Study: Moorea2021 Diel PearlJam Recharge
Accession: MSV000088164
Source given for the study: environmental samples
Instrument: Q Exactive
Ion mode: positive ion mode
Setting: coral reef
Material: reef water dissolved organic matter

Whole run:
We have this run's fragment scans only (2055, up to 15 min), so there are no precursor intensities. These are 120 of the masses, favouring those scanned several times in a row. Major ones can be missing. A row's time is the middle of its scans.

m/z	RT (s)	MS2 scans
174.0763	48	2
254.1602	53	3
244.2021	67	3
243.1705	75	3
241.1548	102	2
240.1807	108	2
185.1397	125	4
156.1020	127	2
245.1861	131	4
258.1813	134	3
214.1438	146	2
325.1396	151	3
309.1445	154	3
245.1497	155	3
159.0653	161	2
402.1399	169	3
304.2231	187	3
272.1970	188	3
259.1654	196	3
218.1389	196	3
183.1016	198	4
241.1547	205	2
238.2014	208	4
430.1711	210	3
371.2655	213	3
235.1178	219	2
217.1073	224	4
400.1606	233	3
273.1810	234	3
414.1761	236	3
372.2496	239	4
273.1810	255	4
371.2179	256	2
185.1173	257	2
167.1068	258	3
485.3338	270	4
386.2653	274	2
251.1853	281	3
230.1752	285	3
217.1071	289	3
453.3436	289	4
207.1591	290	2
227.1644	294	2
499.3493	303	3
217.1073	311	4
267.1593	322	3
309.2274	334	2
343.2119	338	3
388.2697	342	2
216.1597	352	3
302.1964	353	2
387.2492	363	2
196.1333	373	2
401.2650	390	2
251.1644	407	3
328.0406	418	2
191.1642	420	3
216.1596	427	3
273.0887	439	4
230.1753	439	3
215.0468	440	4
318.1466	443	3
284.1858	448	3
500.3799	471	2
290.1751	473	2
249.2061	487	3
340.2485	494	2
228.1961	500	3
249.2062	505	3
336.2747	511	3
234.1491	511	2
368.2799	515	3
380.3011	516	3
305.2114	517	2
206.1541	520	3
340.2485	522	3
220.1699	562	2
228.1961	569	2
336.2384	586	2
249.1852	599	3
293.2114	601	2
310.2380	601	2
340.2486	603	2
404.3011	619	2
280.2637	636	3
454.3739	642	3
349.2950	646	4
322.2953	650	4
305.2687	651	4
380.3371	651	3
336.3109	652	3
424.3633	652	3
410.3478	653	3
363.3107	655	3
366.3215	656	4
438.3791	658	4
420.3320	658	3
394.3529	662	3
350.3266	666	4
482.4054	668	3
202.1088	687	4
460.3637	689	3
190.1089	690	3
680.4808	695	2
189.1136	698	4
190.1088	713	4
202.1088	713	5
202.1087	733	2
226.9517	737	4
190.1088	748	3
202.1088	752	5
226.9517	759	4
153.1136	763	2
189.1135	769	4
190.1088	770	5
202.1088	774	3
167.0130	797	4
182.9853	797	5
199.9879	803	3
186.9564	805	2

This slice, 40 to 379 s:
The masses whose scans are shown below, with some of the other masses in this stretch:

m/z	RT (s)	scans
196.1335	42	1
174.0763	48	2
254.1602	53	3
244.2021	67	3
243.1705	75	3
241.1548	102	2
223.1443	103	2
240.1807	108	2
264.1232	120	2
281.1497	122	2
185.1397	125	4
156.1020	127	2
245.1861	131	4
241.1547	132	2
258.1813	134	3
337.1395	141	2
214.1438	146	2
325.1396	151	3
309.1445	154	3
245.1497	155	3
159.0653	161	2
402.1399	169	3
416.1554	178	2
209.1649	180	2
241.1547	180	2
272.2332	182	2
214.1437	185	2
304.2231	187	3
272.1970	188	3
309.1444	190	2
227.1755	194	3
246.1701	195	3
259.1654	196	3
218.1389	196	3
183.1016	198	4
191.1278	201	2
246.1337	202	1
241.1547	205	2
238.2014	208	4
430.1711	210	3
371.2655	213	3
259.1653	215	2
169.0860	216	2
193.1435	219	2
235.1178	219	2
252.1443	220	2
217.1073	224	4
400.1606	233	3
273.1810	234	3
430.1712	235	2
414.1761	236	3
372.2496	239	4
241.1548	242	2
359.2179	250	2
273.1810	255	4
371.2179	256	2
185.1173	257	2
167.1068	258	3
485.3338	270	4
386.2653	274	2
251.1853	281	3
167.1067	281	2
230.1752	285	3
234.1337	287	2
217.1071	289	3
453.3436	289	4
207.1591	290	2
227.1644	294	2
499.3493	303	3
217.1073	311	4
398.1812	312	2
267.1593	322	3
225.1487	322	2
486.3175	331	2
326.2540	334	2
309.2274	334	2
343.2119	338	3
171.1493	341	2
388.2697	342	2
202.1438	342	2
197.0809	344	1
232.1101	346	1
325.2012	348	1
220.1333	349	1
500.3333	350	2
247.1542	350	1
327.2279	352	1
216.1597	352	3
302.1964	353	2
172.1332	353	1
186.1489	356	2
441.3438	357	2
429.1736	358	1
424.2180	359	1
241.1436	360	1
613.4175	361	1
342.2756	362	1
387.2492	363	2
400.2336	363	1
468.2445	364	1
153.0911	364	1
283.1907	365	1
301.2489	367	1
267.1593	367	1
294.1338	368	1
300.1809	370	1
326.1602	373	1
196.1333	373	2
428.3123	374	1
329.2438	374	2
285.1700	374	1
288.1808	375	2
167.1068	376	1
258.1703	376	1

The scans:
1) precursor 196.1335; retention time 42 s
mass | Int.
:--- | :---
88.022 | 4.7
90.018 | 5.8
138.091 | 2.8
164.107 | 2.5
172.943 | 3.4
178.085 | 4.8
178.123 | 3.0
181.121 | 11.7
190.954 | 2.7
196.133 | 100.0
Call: Tentative composition C11H18NO2+.

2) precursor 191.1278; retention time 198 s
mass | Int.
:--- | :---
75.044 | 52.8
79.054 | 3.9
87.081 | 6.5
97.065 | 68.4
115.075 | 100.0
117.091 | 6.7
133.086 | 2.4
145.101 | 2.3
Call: Composition C9H19O4+; not identified further. Confidence 1.00.
Assigned peaks:
75.044 = C3H7O2+
87.081 = C5H11O+
97.065 = C6H9O+
115.075 = C6H11O2+ (C3H8O2 lost)
117.091 = C6H13O2+ (C3H6O2 lost)

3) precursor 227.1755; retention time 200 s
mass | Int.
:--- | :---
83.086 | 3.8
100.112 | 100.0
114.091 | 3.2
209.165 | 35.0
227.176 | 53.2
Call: Composition C12H23N2O2+; not identified further. Confidence 1.00.
Assigned peaks:
100.112 = C6H14N+
209.165 = C12H21N2O+ (H2O lost)
227.176 = C12H23N2O2+ (precursor)

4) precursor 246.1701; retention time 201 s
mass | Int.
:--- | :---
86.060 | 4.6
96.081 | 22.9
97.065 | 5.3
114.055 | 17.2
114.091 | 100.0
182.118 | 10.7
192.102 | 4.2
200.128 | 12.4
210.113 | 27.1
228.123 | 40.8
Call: Composition C12H24NO4+; not identified further. Confidence 1.00.
Assigned peaks:
86.060 = C4H8NO+
96.081 = C6H10N+
97.065 = C6H9O+
114.055 = C5H8NO2+
114.091 = C6H12NO+
182.118 = C10H16NO2+
200.128 = C10H18NO3+ (C2H6O lost)

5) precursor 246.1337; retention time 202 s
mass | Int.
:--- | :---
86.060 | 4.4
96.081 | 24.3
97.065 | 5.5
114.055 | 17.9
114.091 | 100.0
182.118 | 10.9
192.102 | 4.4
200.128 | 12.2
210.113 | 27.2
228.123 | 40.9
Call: C11H20NO5+; most likely C11H19NO5 as [M+H]+. No structure assigned. Confidence 1.00.
Assigned peaks:
86.060 = C4H8NO+
96.081 = C6H10N+
97.065 = C6H9O+
114.055 = C5H8NO2+
114.091 = C6H12NO+
182.118 = C10H16NO2+ (CH2O2 + H2O lost)
192.102 = C11H14NO2+ (3 H2O lost)
200.128 = C10H18NO3+ (CH2O2 lost)
210.113 = C11H16NO3+ (2 H2O lost)
228.123 = C11H18NO4+ (H2O lost)
Possible structures for C11H19NO5 [M+H]+ (probability):
6-(4-carboxybutanoylamino)hexanoic acid, O=C(O)CCCCCNC(=O)CCCC(=O)O (in silico): 0.19
not listed: 0.81

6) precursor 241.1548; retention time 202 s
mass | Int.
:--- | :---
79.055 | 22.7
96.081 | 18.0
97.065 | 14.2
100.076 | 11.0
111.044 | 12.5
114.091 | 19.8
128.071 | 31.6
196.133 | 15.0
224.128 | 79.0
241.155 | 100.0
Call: Composition C12H21N2O3+; not identified further. May be an in-source fragment. Confidence 0.97.
Assigned peaks:
79.055 = C6H7+
96.081 = C6H10N+
97.065 = C6H9O+
100.076 = C5H10NO+
111.044 = C6H7O2+
114.091 = C6H12NO+
128.071 = C6H10NO2+
196.133 = C11H18NO2+ (CH3NO lost)
224.128 = C12H18NO3+ (NH3 lost)
241.155 = C12H21N2O3+ (precursor)

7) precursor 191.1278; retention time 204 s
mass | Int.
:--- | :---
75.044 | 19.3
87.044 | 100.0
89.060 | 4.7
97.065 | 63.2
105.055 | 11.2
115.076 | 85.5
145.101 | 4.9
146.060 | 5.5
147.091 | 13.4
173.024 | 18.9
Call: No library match. Ranked ion formulas (unconfirmed): C9H19O4+ 0.75. The first would be C9H18O4 as [M+H]+. If C9H19O4+: assigned product ions: 115.076 C6H11O2+, 105.055 C4H9O3+, 97.065 C6H9O+, 89.060 C4H9O2+, 87.044 C4H7O2+, 75.044 C3H7O2+.

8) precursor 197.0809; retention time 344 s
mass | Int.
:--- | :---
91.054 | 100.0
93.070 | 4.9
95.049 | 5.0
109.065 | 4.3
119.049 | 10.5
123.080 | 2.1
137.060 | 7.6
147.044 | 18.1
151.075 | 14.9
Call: C10H13O4+; most likely C10H12O4 as [M+H]+. No structure assigned. Confidence 0.81.
Assigned peaks:
91.054 = C7H7+
93.070 = C7H9+
95.049 = C6H7O+
109.065 = C7H9O+ (C3H4O3 lost)
119.049 = C8H7O+ (C2H6O3 lost)
137.060 = C8H9O2+ (C2H4O2 lost)
147.044 = C9H7O2+
151.075 = C9H11O2+ (CH2O2 lost)

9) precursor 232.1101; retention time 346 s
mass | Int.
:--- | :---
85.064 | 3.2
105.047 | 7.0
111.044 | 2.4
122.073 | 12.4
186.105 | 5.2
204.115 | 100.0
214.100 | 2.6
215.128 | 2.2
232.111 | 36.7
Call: Composition C11H19ClNO2+; not identified further. Confidence 0.91.
Assigned peaks:
105.047 = C5H10Cl+
122.073 = C5H13ClN+
186.105 = C10H17ClN+ (CH2O2 lost)
204.115 = C10H19ClNO+ (CO lost)
232.111 = C11H19ClNO2+ (precursor)

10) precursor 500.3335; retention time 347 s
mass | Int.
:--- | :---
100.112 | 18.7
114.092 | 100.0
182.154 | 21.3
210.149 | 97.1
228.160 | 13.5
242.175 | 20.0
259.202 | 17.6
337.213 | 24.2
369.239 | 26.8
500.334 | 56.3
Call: C25H46N3O7+; most likely C25H45N3O7 as [M+H]+. No structure assigned. Confidence 0.99.
Assigned peaks:
100.112 = C6H14N+
114.092 = C6H12NO+
182.154 = C11H20NO+
210.149 = C12H20NO2+
228.160 = C12H22NO3+
242.175 = C13H24NO3+
259.202 = C13H27N2O3+
337.213 = C18H29N2O4+
369.239 = C19H33N2O5+
500.334 = C25H46N3O7+ (precursor)

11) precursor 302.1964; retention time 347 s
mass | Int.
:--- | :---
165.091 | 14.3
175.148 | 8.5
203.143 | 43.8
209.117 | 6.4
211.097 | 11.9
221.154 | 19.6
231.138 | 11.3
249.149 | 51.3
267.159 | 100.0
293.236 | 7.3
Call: C15H28NO5+; most likely C15H24O5 as [M+NH4]+. No structure assigned. Confidence 0.98.
Assigned peaks:
165.091 = C10H13O2+
175.148 = C13H19+
203.143 = C14H19O+
209.117 = C12H17O3+
221.154 = C14H21O2+
231.138 = C15H19O2+
249.149 = C15H21O3+ (2 H2O + NH3 lost)
267.159 = C15H23O4+ (H2O + NH3 lost)

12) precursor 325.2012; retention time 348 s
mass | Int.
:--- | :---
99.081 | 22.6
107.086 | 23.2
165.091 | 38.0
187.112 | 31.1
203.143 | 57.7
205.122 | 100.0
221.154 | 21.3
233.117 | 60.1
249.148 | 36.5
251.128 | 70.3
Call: Composition C18H29O5+; not identified further. Confidence 0.99.
Assigned peaks:
99.081 = C6H11O+
107.086 = C8H11+
165.091 = C10H13O2+
203.143 = C14H19O+
205.122 = C13H17O2+
221.154 = C14H21O2+
249.148 = C15H21O3+ (C3H8O2 lost)
251.128 = C14H19O4+ (C4H10O lost)

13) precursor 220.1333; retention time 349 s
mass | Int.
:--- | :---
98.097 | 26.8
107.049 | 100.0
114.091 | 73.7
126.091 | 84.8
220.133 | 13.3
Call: C13H18NO2+; most likely C13H17NO2 as [M+H]+. No structure assigned. Confidence 0.97.
Assigned peaks:
98.097 = C6H12N+
107.049 = C7H7O+
114.091 = C6H12NO+
126.091 = C7H12NO+ (C6H6O lost)
220.133 = C13H18NO2+ (precursor)

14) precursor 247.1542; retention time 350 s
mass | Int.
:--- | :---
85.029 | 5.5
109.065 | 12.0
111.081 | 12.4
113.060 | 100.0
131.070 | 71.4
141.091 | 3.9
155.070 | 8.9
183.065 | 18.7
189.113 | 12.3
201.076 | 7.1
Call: C12H23O5+; most likely C12H22O5 as [M+H]+. No structure assigned. Confidence 0.87.
Assigned peaks:
85.029 = C4H5O2+
109.065 = C7H9O+
111.081 = C7H11O+
113.060 = C6H9O2+
131.070 = C6H11O3+
189.113 = C9H17O4+ (C3H6O lost)

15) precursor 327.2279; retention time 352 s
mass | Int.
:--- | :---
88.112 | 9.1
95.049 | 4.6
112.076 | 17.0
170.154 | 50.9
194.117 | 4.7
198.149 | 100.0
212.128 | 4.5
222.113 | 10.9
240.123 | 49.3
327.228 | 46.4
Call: Composition C17H31N2O4+; not identified further. Confidence 0.99.
Assigned peaks:
88.112 = C5H14N+
95.049 = C6H7O+
112.076 = C6H10NO+
170.154 = C10H20NO+
194.117 = C11H16NO2+
198.149 = C11H20NO2+
212.128 = C11H18NO3+
240.123 = C12H18NO4+ (C5H13N lost)
327.228 = C17H31N2O4+ (precursor)

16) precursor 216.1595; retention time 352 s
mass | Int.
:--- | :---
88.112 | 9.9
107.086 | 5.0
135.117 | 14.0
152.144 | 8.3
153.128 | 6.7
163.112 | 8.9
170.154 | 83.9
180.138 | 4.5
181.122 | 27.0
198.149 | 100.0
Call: C11H22NO3+; most likely C11H21NO3 as [M+H]+. No structure assigned. Confidence 0.96.
Assigned peaks:
88.112 = C5H14N+
107.086 = C8H11+
135.117 = C10H15+
152.144 = C10H18N+ (CH2O2 + H2O lost)
153.128 = C10H17O+ (CH5NO2 lost)
163.112 = C11H15O+ (2 H2O + NH3 lost)
170.154 = C10H20NO+ (CH2O2 lost)
180.138 = C11H18NO+ (2 H2O lost)
181.122 = C11H17O2+ (H2O + NH3 lost)
198.149 = C11H20NO2+ (H2O lost)
Possible structures for C11H21NO3 [M+H]+ (probability):
11-amino-11-oxoundecanoic acid, NC(=O)CCCCCCCCCC(=O)O (in silico): 0.19
11-amino-2-oxoundecanoic acid, NCCCCCCCCCC(=O)C(=O)O: 0.03
not listed: 0.78

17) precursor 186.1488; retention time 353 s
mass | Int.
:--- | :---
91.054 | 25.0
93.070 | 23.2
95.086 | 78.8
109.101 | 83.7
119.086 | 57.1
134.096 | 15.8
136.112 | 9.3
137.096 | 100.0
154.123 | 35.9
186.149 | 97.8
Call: Composition C10H20NO2+; not identified further. Confidence 1.00.
Assigned peaks:
91.054 = C7H7+
93.070 = C7H9+
95.086 = C7H11+ (C3H9NO2 lost)
109.101 = C8H13+ (C2H7NO2 lost)
119.086 = C9H11+
134.096 = C9H12N+
136.112 = C9H14N+
137.096 = C9H13O+
154.123 = C9H16NO+ (CH4O lost)
186.149 = C10H20NO2+ (precursor)

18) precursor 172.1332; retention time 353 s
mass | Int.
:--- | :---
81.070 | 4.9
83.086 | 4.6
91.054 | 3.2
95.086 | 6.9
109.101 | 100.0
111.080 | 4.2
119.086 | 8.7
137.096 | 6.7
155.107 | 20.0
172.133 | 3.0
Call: C9H18NO2+; most likely C9H14O2 as [M+NH4]+. No structure assigned. Confidence 0.83.
Assigned peaks:
81.070 = C6H9+ (C3H9NO2 lost)
83.086 = C6H11+ (C3H7NO2 lost)
95.086 = C7H11+ (C2H7NO2 lost)
109.101 = C8H13+ (CH5NO2 lost)
111.080 = C7H11O+ (C2H7NO lost)
119.086 = C9H11+ (2 H2O + NH3 lost)
137.096 = C9H13O+ (H2O + NH3 lost)
155.107 = C9H15O2+ (NH3 lost)
172.133 = C9H18NO2+ (precursor)

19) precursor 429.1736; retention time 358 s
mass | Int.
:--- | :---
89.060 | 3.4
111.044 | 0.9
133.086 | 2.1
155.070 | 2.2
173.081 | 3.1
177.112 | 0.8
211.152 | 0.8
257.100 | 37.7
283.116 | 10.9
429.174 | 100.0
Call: Tentatively O=C(O)CCCCC(=O)OCCOCCOCCOC(=O)CCCCC(=O)O or a related isomer (C18H30O10, [M+Na]+). Confidence 0.51.
Assigned peaks:
89.060 = C4H9O2+
133.086 = C6H13O3+
155.070 = C8H11O3+
173.081 = C8H13O4+
257.100 = C10H18NaO6+
283.116 = C12H20NaO6+
429.174 = C18H30NaO10+ (precursor)
Possible structures for C18H30O10 [M+Na]+ (probability):
O=C(O)CCCCC(=O)OCCOCCOCCOC(=O)CCCCC(=O)O: 0.38
not listed: 0.62

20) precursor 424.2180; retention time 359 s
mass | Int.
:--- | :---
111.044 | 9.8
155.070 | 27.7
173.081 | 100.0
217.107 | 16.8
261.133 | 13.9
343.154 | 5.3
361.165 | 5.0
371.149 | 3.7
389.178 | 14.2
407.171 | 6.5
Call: Comes out with scan 19, and the two masses fit one molecule, C18H30O10, as [M+Na]+ there and [M+NH4]+ here. The ion is then C18H34NO10+.
Assigned peaks:
111.044 = C6H7O2+
155.070 = C8H11O3+
173.081 = C8H13O4+
217.107 = C10H17O5+
261.133 = C12H21O6+
Possible structures for C18H30O10 [M+NH4]+ (probability):
O=C(O)CCCCC(=O)OCCOCCOCCOC(=O)CCCCC(=O)O: 0.30
O=C(CCCCC(=O)OCCOC(=O)CCCCC(=O)OCCO)OCCO: 0.05
O=C(O)CCCCC(=O)OCCOCCOC(=O)CCCCC(=O)OCCO (in silico): 0.03
not listed: 0.62

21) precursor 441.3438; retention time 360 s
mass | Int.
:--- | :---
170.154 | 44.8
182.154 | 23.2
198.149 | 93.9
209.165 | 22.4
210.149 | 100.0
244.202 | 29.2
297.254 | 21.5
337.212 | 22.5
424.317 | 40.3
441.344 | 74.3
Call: C23H45N4O4+; most likely C23H44N4O4 as [M+H]+. No structure assigned. Confidence 0.98.
Assigned peaks:
170.154 = C10H20NO+
182.154 = C11H20NO+
198.149 = C11H20NO2+
209.165 = C12H21N2O+
210.149 = C12H20NO2+
244.202 = C12H26N3O2+
297.254 = C17H33N2O2+
424.317 = C23H42N3O4+ (NH3 lost)
441.344 = C23H45N4O4+ (precursor)

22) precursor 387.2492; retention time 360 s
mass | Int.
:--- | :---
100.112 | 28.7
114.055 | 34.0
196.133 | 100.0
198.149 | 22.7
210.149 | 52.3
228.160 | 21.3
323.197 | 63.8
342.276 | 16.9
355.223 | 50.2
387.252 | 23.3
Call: C19H35N2O6+; most likely C19H34N2O6 as [M+H]+. No structure assigned. Confidence 0.98.
Assigned peaks:
100.112 = C6H14N+
114.055 = C5H8NO2+
196.133 = C11H18NO2+
198.149 = C11H20NO2+
210.149 = C12H20NO2+
228.160 = C12H22NO3+
323.197 = C17H27N2O4+
355.223 = C18H31N2O5+ (CH4O lost)
387.252 = C19H35N2O6+ (precursor)

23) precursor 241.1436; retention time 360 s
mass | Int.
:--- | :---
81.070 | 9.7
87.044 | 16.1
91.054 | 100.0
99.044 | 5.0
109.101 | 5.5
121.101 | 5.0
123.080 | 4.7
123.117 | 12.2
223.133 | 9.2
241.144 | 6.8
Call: C13H21O4+; most likely C13H20O4 as [M+H]+. No structure assigned. Confidence 0.94.
Assigned peaks:
81.070 = C6H9+
87.044 = C4H7O2+
91.054 = C7H7+
99.044 = C5H7O2+
109.101 = C8H13+
121.101 = C9H13+
123.080 = C8H11O+
123.117 = C9H15+
223.133 = C13H19O3+ (H2O lost)
241.144 = C13H21O4+ (precursor)
Possible structures for C13H20O4 [M+H]+ (probability):
2-[2-(2-phenylmethoxyethoxy)ethoxy]ethanol, OCCOCCOCCOCc1ccccc1: 0.10
not listed: 0.90

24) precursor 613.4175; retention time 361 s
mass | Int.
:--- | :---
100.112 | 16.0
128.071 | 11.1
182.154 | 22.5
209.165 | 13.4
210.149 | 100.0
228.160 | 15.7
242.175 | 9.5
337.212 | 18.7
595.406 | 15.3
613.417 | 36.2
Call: C31H57N4O8+; most likely C31H56N4O8 as [M+H]+. No structure assigned. Confidence 0.91.
Assigned peaks:
100.112 = C6H14N+
128.071 = C6H10NO2+
182.154 = C11H20NO+
209.165 = C12H21N2O+
210.149 = C12H20NO2+
228.160 = C12H22NO3+
242.175 = C13H24NO3+
337.212 = C18H29N2O4+
595.406 = C31H55N4O7+ (H2O lost)
613.417 = C31H57N4O8+ (precursor)

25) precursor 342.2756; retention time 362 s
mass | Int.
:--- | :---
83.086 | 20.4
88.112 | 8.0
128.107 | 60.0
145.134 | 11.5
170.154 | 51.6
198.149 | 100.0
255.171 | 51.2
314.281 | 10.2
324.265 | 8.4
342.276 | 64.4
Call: Composition C18H36N3O3+; not identified further. Confidence 0.99.
Assigned peaks:
83.086 = C6H11+
88.112 = C5H14N+
128.107 = C7H14NO+
145.134 = C7H17N2O+
170.154 = C10H20NO+
198.149 = C11H20NO2+
255.171 = C13H23N2O3+ (C5H13N lost)
314.281 = C17H36N3O2+ (CO lost)
324.265 = C18H34N3O2+ (H2O lost)
342.276 = C18H36N3O3+ (precursor)

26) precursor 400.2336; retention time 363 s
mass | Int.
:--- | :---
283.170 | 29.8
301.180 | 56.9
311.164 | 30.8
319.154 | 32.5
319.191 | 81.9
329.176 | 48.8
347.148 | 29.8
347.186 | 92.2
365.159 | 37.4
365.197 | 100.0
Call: C20H34NO7+; most likely C20H30O7 as [M+NH4]+. No structure assigned. Confidence 0.97.
Assigned peaks:
283.170 = C19H23O2+
301.180 = C19H25O3+
311.164 = C20H23O3+
319.154 = C18H23O5+
319.191 = C19H27O4+
329.176 = C20H25O4+
347.186 = C20H27O5+ (2 H2O + NH3 lost)
365.197 = C20H29O6+ (H2O + NH3 lost)

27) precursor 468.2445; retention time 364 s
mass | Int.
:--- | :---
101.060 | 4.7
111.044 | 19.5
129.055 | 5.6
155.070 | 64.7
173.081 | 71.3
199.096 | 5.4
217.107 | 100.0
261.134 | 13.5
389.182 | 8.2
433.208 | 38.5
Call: C20H38NO11+; most likely C20H34O11 as [M+NH4]+. No structure assigned. Confidence 0.96. Class: Carboxylic acids and derivatives.
Assigned peaks:
101.060 = C5H9O2+
111.044 = C6H7O2+
129.055 = C6H9O3+
155.070 = C8H11O3+
173.081 = C8H13O4+
199.096 = C10H15O4+
217.107 = C10H17O5+
261.134 = C12H21O6+
389.182 = C18H29O9+
433.208 = C20H33O10+ (H2O + NH3 lost)
Possible structures for C20H34O11 [M+NH4]+ (probability):
O=C(O)CCCCC(=O)OCCOCCOCCOCCOC(=O)CCCCC(=O)O: 0.07
O=C(CCCCC(=O)OCCOCCOC(=O)CCCCC(=O)OCCO)OCCO (in silico): 0.05
not listed: 0.88

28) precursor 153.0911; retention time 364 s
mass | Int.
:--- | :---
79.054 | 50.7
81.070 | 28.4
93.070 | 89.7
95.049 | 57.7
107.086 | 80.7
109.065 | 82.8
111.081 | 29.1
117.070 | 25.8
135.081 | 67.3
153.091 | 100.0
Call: Composition C9H13O2+; not identified further. Confidence 1.00.
Assigned peaks:
79.054 = C6H7+ (C3H6O2 lost)
81.070 = C6H9+ (C3H4O2 lost)
93.070 = C7H9+ (C2H4O2 lost)
95.049 = C6H7O+ (C3H6O lost)
107.086 = C8H11+ (CH2O2 lost)
109.065 = C7H9O+ (C2H4O lost)
111.081 = C7H11O+ (C2H2O lost)
117.070 = C9H9+ (2 H2O lost)
135.081 = C9H11O+ (H2O lost)
153.091 = C9H13O2+ (precursor)

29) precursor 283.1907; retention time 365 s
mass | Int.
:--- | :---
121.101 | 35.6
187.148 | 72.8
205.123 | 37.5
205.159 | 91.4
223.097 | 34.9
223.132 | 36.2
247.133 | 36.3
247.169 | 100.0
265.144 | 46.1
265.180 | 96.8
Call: C16H27O4+; most likely C16H26O4 as [M+H]+. No structure assigned. Confidence 0.93.
Assigned peaks:
121.101 = C9H13+
187.148 = C14H19+
205.123 = C13H17O2+
205.159 = C14H21O+ (C2H6O3 lost)
223.132 = C13H19O3+ (C3H8O lost)
247.169 = C16H23O2+ (2 H2O lost)
265.180 = C16H25O3+ (H2O lost)

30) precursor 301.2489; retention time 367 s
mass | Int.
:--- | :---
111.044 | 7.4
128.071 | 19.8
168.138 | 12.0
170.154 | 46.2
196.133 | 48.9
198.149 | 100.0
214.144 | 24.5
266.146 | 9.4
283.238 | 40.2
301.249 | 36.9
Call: C16H33N2O3+; most likely C16H32N2O3 as [M+H]+. No structure assigned. Confidence 0.99.
Assigned peaks:
111.044 = C6H7O2+
128.071 = C6H10NO2+
168.138 = C10H18NO+
170.154 = C10H20NO+
198.149 = C11H20NO2+
214.144 = C11H20NO3+ (C5H13N lost)
283.238 = C16H31N2O2+ (H2O lost)
301.249 = C16H33N2O3+ (precursor)

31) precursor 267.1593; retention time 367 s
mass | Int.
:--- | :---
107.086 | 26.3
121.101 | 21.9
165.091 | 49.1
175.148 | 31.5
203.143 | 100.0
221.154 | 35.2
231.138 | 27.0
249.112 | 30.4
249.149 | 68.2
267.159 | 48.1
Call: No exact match. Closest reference: parthenolide, C=C1C(=O)OC2C1CCC(C)=CCCC1(C)OC21 ([M+H]+ 249.1485), shifted by +18.0106 (+H2O). That gives C15H23O4+. Treat the relationship as a lead only.
Assigned peaks:
107.086 = C8H11+
121.101 = C9H13+
165.091 = C10H13O2+
175.148 = C13H19+ (C2H4O4 lost)
203.143 = C14H19O+ (CH2O2 + H2O lost)
221.154 = C14H21O2+ (CH2O2 lost)
231.138 = C15H19O2+ (2 H2O lost)
249.149 = C15H21O3+ (H2O lost)
267.159 = C15H23O4+ (precursor)

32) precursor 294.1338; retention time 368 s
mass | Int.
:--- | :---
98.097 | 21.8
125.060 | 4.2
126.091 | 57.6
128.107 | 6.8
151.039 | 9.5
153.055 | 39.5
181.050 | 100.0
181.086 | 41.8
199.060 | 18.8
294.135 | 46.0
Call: Composition C15H20NO5+; not identified further. Confidence 1.00.
Assigned peaks:
98.097 = C6H12N+
125.060 = C7H9O2+
126.091 = C7H12NO+
128.107 = C7H14NO+
151.039 = C8H7O3+
153.055 = C8H9O3+
181.050 = C9H9O4+
181.086 = C10H13O3+
199.060 = C9H11O5+ (C6H9N lost)
294.135 = C15H20NO5+ (precursor)

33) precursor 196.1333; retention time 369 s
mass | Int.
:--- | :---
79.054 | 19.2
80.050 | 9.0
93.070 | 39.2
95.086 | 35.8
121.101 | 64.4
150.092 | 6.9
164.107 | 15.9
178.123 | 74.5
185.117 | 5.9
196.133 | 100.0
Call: Composition C11H18NO2+; not identified further. Confidence 1.00.
Assigned peaks:
79.054 = C6H7+
80.050 = C5H6N+
93.070 = C7H9+
95.086 = C7H11+
121.101 = C9H13+ (C2H5NO2 lost)
150.092 = C9H12NO+ (C2H6O lost)
164.107 = C10H14NO+ (CH4O lost)
178.123 = C11H16NO+ (H2O lost)
196.133 = C11H18NO2+ (precursor)

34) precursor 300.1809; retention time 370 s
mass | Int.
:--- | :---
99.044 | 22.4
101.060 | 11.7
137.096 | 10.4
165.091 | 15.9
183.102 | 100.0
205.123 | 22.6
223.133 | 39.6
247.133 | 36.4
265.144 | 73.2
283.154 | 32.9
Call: C15H26NO5+; most likely C15H22O5 as [M+NH4]+. No structure assigned. Confidence 0.99.
Assigned peaks:
99.044 = C5H7O2+
101.060 = C5H9O2+
137.096 = C9H13O+
165.091 = C10H13O2+
183.102 = C10H15O3+
205.123 = C13H17O2+
223.133 = C13H19O3+ (C2H7NO2 lost)
247.133 = C15H19O3+ (2 H2O + NH3 lost)
265.144 = C15H21O4+ (H2O + NH3 lost)
283.154 = C15H23O5+ (NH3 lost)

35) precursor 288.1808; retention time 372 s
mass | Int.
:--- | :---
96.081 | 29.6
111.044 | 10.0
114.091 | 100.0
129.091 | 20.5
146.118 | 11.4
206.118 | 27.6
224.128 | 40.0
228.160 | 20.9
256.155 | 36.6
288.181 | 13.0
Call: C14H26NO5+; most likely C14H25NO5 as [M+H]+. No structure assigned. Confidence 1.00.
Assigned peaks:
96.081 = C6H10N+
111.044 = C6H7O2+
114.091 = C6H12NO+
129.091 = C7H13O2+
146.118 = C7H16NO2+
206.118 = C12H16NO2+
224.128 = C12H18NO3+
228.160 = C12H22NO3+ (C2H4O2 lost)
256.155 = C13H22NO4+ (CH4O lost)
288.181 = C14H26NO5+ (precursor)
Possible structures for C14H25NO5 [M+H]+ (probability):
COC(=O)CCCCCNC(=O)CCCCCC(=O)O (in silico): 0.10
COC(=O)CCCCCNC(=O)CCCCC(=O)OC (in silico): 0.05
not listed: 0.85

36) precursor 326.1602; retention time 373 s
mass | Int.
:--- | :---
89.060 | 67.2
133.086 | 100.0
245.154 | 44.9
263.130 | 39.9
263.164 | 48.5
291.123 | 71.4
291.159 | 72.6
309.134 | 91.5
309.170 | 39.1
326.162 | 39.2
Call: Composition C16H24NO6+; not identified further. Confidence 0.99.
Assigned peaks:
89.060 = C4H9O2+
133.086 = C6H13O3+
291.123 = C16H19O5+ (H2O + NH3 lost)
309.134 = C16H21O6+ (NH3 lost)
326.162 = C16H24NO6+ (precursor)

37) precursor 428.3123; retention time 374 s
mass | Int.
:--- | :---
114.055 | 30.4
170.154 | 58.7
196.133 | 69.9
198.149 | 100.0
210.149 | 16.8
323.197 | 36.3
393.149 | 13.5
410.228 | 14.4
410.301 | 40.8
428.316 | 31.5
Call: C22H42N3O5+; most likely C22H41N3O5 as [M+H]+. No structure assigned. Confidence 0.90.
Assigned peaks:
114.055 = C5H8NO2+
170.154 = C10H20NO+
196.133 = C11H18NO2+
198.149 = C11H20NO2+
210.149 = C12H20NO2+
410.301 = C22H40N3O4+ (H2O lost)
428.316 = C22H42N3O5+ (precursor)

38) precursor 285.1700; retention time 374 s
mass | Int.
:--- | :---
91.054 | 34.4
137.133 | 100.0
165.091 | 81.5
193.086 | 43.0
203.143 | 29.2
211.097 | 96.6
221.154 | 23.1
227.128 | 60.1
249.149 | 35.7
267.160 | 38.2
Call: Composition C15H25O5+; not identified further. Confidence 1.00.
Assigned peaks:
91.054 = C7H7+
137.133 = C10H17+
165.091 = C10H13O2+
203.143 = C14H19O+
211.097 = C11H15O4+ (C4H10O lost)
221.154 = C14H21O2+ (CH2O2 + H2O lost)
227.128 = C12H19O4+ (C3H6O lost)
249.149 = C15H21O3+ (2 H2O lost)
267.160 = C15H23O4+ (H2O lost)

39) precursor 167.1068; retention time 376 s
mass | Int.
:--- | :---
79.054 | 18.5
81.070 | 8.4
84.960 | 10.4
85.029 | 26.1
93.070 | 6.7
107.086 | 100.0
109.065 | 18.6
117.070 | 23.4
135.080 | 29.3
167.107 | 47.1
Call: C10H15O2+; most likely C10H14O2 as [M+H]+. No structure assigned. Confidence 0.73.
Assigned peaks:
79.054 = C6H7+ (C4H8O2 lost)
81.070 = C6H9+ (C4H6O2 lost)
85.029 = C4H5O2+ (C6H10 lost)
93.070 = C7H9+ (C3H6O2 lost)
107.086 = C8H11+ (C2H4O2 lost)
109.065 = C7H9O+ (C3H6O lost)
117.070 = C9H9+
135.080 = C9H11O+ (CH4O lost)
167.107 = C10H15O2+ (precursor)
Possible structures for C10H14O2 [M+H]+ (probability):
methyl 3-cyclohexylprop-2-ynoate, COC(=O)C#CC1CCCCC1: 0.07
3-methoxy-3a,4,5,6,7,7a-hexahydroinden-1-one, COC1=CC(=O)C2CCCCC12: 0.06
not listed: 0.87

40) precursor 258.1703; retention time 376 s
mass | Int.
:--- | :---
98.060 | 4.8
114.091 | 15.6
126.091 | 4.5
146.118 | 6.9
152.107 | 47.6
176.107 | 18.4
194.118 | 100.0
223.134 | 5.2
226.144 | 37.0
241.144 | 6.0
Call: Composition C13H24NO4+; not identified further. Confidence 0.96.
Assigned peaks:
98.060 = C5H8NO+
114.091 = C6H12NO+
126.091 = C7H12NO+
146.118 = C7H16NO2+
152.107 = C9H14NO+
176.107 = C11H14NO+
194.118 = C11H16NO2+
223.134 = C13H19O3+ (H2O + NH3 lost)
226.144 = C12H20NO3+ (CH4O lost)
241.144 = C13H21O4+ (NH3 lost)

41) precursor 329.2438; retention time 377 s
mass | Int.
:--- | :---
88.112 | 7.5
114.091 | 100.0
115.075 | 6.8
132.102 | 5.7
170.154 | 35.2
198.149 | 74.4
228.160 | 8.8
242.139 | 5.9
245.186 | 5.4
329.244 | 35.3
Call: C17H33N2O4+; most likely C17H32N2O4 as [M+H]+. No structure assigned. Confidence 0.99.
Assigned peaks:
88.112 = C5H14N+
114.091 = C6H12NO+
115.075 = C6H11O2+
132.102 = C6H14NO2+
170.154 = C10H20NO+
198.149 = C11H20NO2+
228.160 = C12H22NO3+
242.139 = C12H20NO4+ (C5H13N lost)
245.186 = C12H25N2O3+ (C5H8O lost)
329.244 = C17H33N2O4+ (precursor)
Possible structures for C17H32N2O4 [M+H]+ (probability):
CCCCCNC(=O)CCCCC(=O)NCCCCCC(=O)O (in silico): 0.21
not listed: 0.79

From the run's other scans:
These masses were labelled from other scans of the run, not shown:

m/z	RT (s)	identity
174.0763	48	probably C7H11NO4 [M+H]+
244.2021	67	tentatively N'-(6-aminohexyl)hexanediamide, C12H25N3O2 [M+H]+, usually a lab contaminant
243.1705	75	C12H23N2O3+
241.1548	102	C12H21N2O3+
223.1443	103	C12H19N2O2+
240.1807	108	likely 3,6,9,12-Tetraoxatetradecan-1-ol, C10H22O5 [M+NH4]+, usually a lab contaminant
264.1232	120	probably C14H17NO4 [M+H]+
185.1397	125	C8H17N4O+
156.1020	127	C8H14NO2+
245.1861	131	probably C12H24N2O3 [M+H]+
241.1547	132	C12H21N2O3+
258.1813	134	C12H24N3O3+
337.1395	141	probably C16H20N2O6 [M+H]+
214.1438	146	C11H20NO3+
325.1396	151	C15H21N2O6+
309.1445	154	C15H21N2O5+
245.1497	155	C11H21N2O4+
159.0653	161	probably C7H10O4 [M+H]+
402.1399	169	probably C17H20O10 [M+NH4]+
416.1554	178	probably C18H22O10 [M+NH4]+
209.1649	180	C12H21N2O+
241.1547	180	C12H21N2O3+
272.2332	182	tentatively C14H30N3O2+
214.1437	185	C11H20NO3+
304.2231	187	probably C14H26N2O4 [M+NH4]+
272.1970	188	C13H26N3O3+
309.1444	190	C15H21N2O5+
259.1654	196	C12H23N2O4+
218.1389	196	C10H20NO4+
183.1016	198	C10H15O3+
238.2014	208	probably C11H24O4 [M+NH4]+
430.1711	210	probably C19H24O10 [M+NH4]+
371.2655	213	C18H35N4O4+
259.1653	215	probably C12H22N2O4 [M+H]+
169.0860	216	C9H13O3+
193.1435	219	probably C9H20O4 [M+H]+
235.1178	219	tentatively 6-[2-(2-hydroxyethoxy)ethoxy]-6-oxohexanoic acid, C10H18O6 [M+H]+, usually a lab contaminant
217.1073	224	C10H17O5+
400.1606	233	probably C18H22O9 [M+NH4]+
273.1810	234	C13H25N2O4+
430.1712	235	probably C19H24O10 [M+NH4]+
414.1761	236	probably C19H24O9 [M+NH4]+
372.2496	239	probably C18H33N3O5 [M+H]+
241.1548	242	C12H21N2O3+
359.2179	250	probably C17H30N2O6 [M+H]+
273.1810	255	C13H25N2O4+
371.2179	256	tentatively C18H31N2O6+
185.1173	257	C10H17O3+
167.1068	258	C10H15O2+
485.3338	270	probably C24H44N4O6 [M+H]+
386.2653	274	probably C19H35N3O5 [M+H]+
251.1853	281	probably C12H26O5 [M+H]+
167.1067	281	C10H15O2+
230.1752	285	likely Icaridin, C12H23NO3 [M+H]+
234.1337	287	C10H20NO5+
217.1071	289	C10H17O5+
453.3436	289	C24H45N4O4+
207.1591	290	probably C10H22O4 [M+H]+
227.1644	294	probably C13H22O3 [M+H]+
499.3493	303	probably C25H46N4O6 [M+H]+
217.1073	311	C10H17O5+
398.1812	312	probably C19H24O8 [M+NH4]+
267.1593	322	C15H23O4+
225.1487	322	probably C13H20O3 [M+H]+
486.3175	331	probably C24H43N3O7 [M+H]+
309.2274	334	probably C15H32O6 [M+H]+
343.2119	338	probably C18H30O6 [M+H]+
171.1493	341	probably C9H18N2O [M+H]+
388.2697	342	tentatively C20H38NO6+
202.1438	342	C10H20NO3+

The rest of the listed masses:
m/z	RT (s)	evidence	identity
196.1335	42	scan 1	tentatively C11H18NO2+
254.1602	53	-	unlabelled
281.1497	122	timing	probably [M+NH4]+ of the molecule that gives 264.1232 (C14H17NO4)
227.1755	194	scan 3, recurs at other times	C12H23N2O2+ (perhaps background, or a peak's tail)
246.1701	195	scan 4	C12H24NO4+
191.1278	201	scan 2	C9H19O4+
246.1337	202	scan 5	probably C11H19NO5 [M+H]+
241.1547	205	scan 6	C12H21N2O3+
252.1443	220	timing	probably [M+NH4]+ of the molecule that gives 235.1178 (C10H18O6), usually a lab contaminant
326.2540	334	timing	probably [M+NH4]+ of the molecule that gives 309.2274 (C15H32O6)
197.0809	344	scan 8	probably C10H12O4 [M+H]+
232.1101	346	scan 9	C11H19ClNO2+
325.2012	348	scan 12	C18H29O5+
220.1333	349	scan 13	probably C13H17NO2 [M+H]+
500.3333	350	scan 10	probably C25H45N3O7 [M+H]+
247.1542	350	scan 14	probably C12H22O5 [M+H]+
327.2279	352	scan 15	C17H31N2O4+
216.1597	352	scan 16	probably C11H21NO3 [M+H]+
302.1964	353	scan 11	probably C15H24O5 [M+NH4]+
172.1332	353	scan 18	probably C9H14O2 [M+NH4]+
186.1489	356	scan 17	C10H20NO2+
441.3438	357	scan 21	probably C23H44N4O4 [M+H]+
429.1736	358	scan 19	tentatively O=C(O)CCCCC(=O)OCCOCCOCCOC(=O)CCCCC(=O)O or an isomer, C18H30O10 [M+Na]+, usually a lab contaminant
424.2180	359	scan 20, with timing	probably [M+NH4]+ of the molecule that gives 429.1736 (tentatively O=C(O)CCCCC(=O)OCCOCCOCCOC(=O)CCCCC(=O)O or an isomer), usually a lab contaminant
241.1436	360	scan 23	probably C13H20O4 [M+H]+
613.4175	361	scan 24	probably C31H56N4O8 [M+H]+
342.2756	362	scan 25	C18H36N3O3+
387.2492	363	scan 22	probably C19H34N2O6 [M+H]+
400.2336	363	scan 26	probably C20H30O7 [M+NH4]+
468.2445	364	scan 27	probably C20H34O11 [M+NH4]+
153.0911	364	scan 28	C9H13O2+
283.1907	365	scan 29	probably C16H26O4 [M+H]+
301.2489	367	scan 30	probably C16H32N2O3 [M+H]+
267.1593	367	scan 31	C15H23O4+
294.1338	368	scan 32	C15H20NO5+
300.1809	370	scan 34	probably C15H22O5 [M+NH4]+
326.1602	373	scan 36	C16H24NO6+
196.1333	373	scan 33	C11H18NO2+
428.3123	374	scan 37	probably C22H41N3O5 [M+H]+
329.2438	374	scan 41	probably C17H32N2O4 [M+H]+
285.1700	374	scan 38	C15H25O5+
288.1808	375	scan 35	probably C14H25NO5 [M+H]+
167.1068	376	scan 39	probably C10H14O2 [M+H]+
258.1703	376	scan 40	C13H24NO4+

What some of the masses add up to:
- At 120 s, 2 masses probably come from one molecule, C14H17NO4: 264.1232 [M+H]+ and 281.1497 [M+NH4]+.
- At 219 s, 2 masses probably come from one molecule, tentatively 6-[2-(2-hydroxyethoxy)ethoxy]-6-oxohexanoic acid (C10H18O6), usually a lab contaminant: 235.1178 [M+H]+ and 252.1443 [M+NH4]+.
- At 334 s, 2 masses probably come from one molecule, C15H32O6: 309.2274 [M+H]+ and 326.2540 [M+NH4]+.
- At 358 s, 2 masses probably come from one molecule, tentatively O=C(O)CCCCC(=O)OCCOCCOCCOC(=O)CCCCC(=O)O or an isomer (C18H30O10), usually a lab contaminant: 429.1736 [M+Na]+ and 424.2180 [M+NH4]+.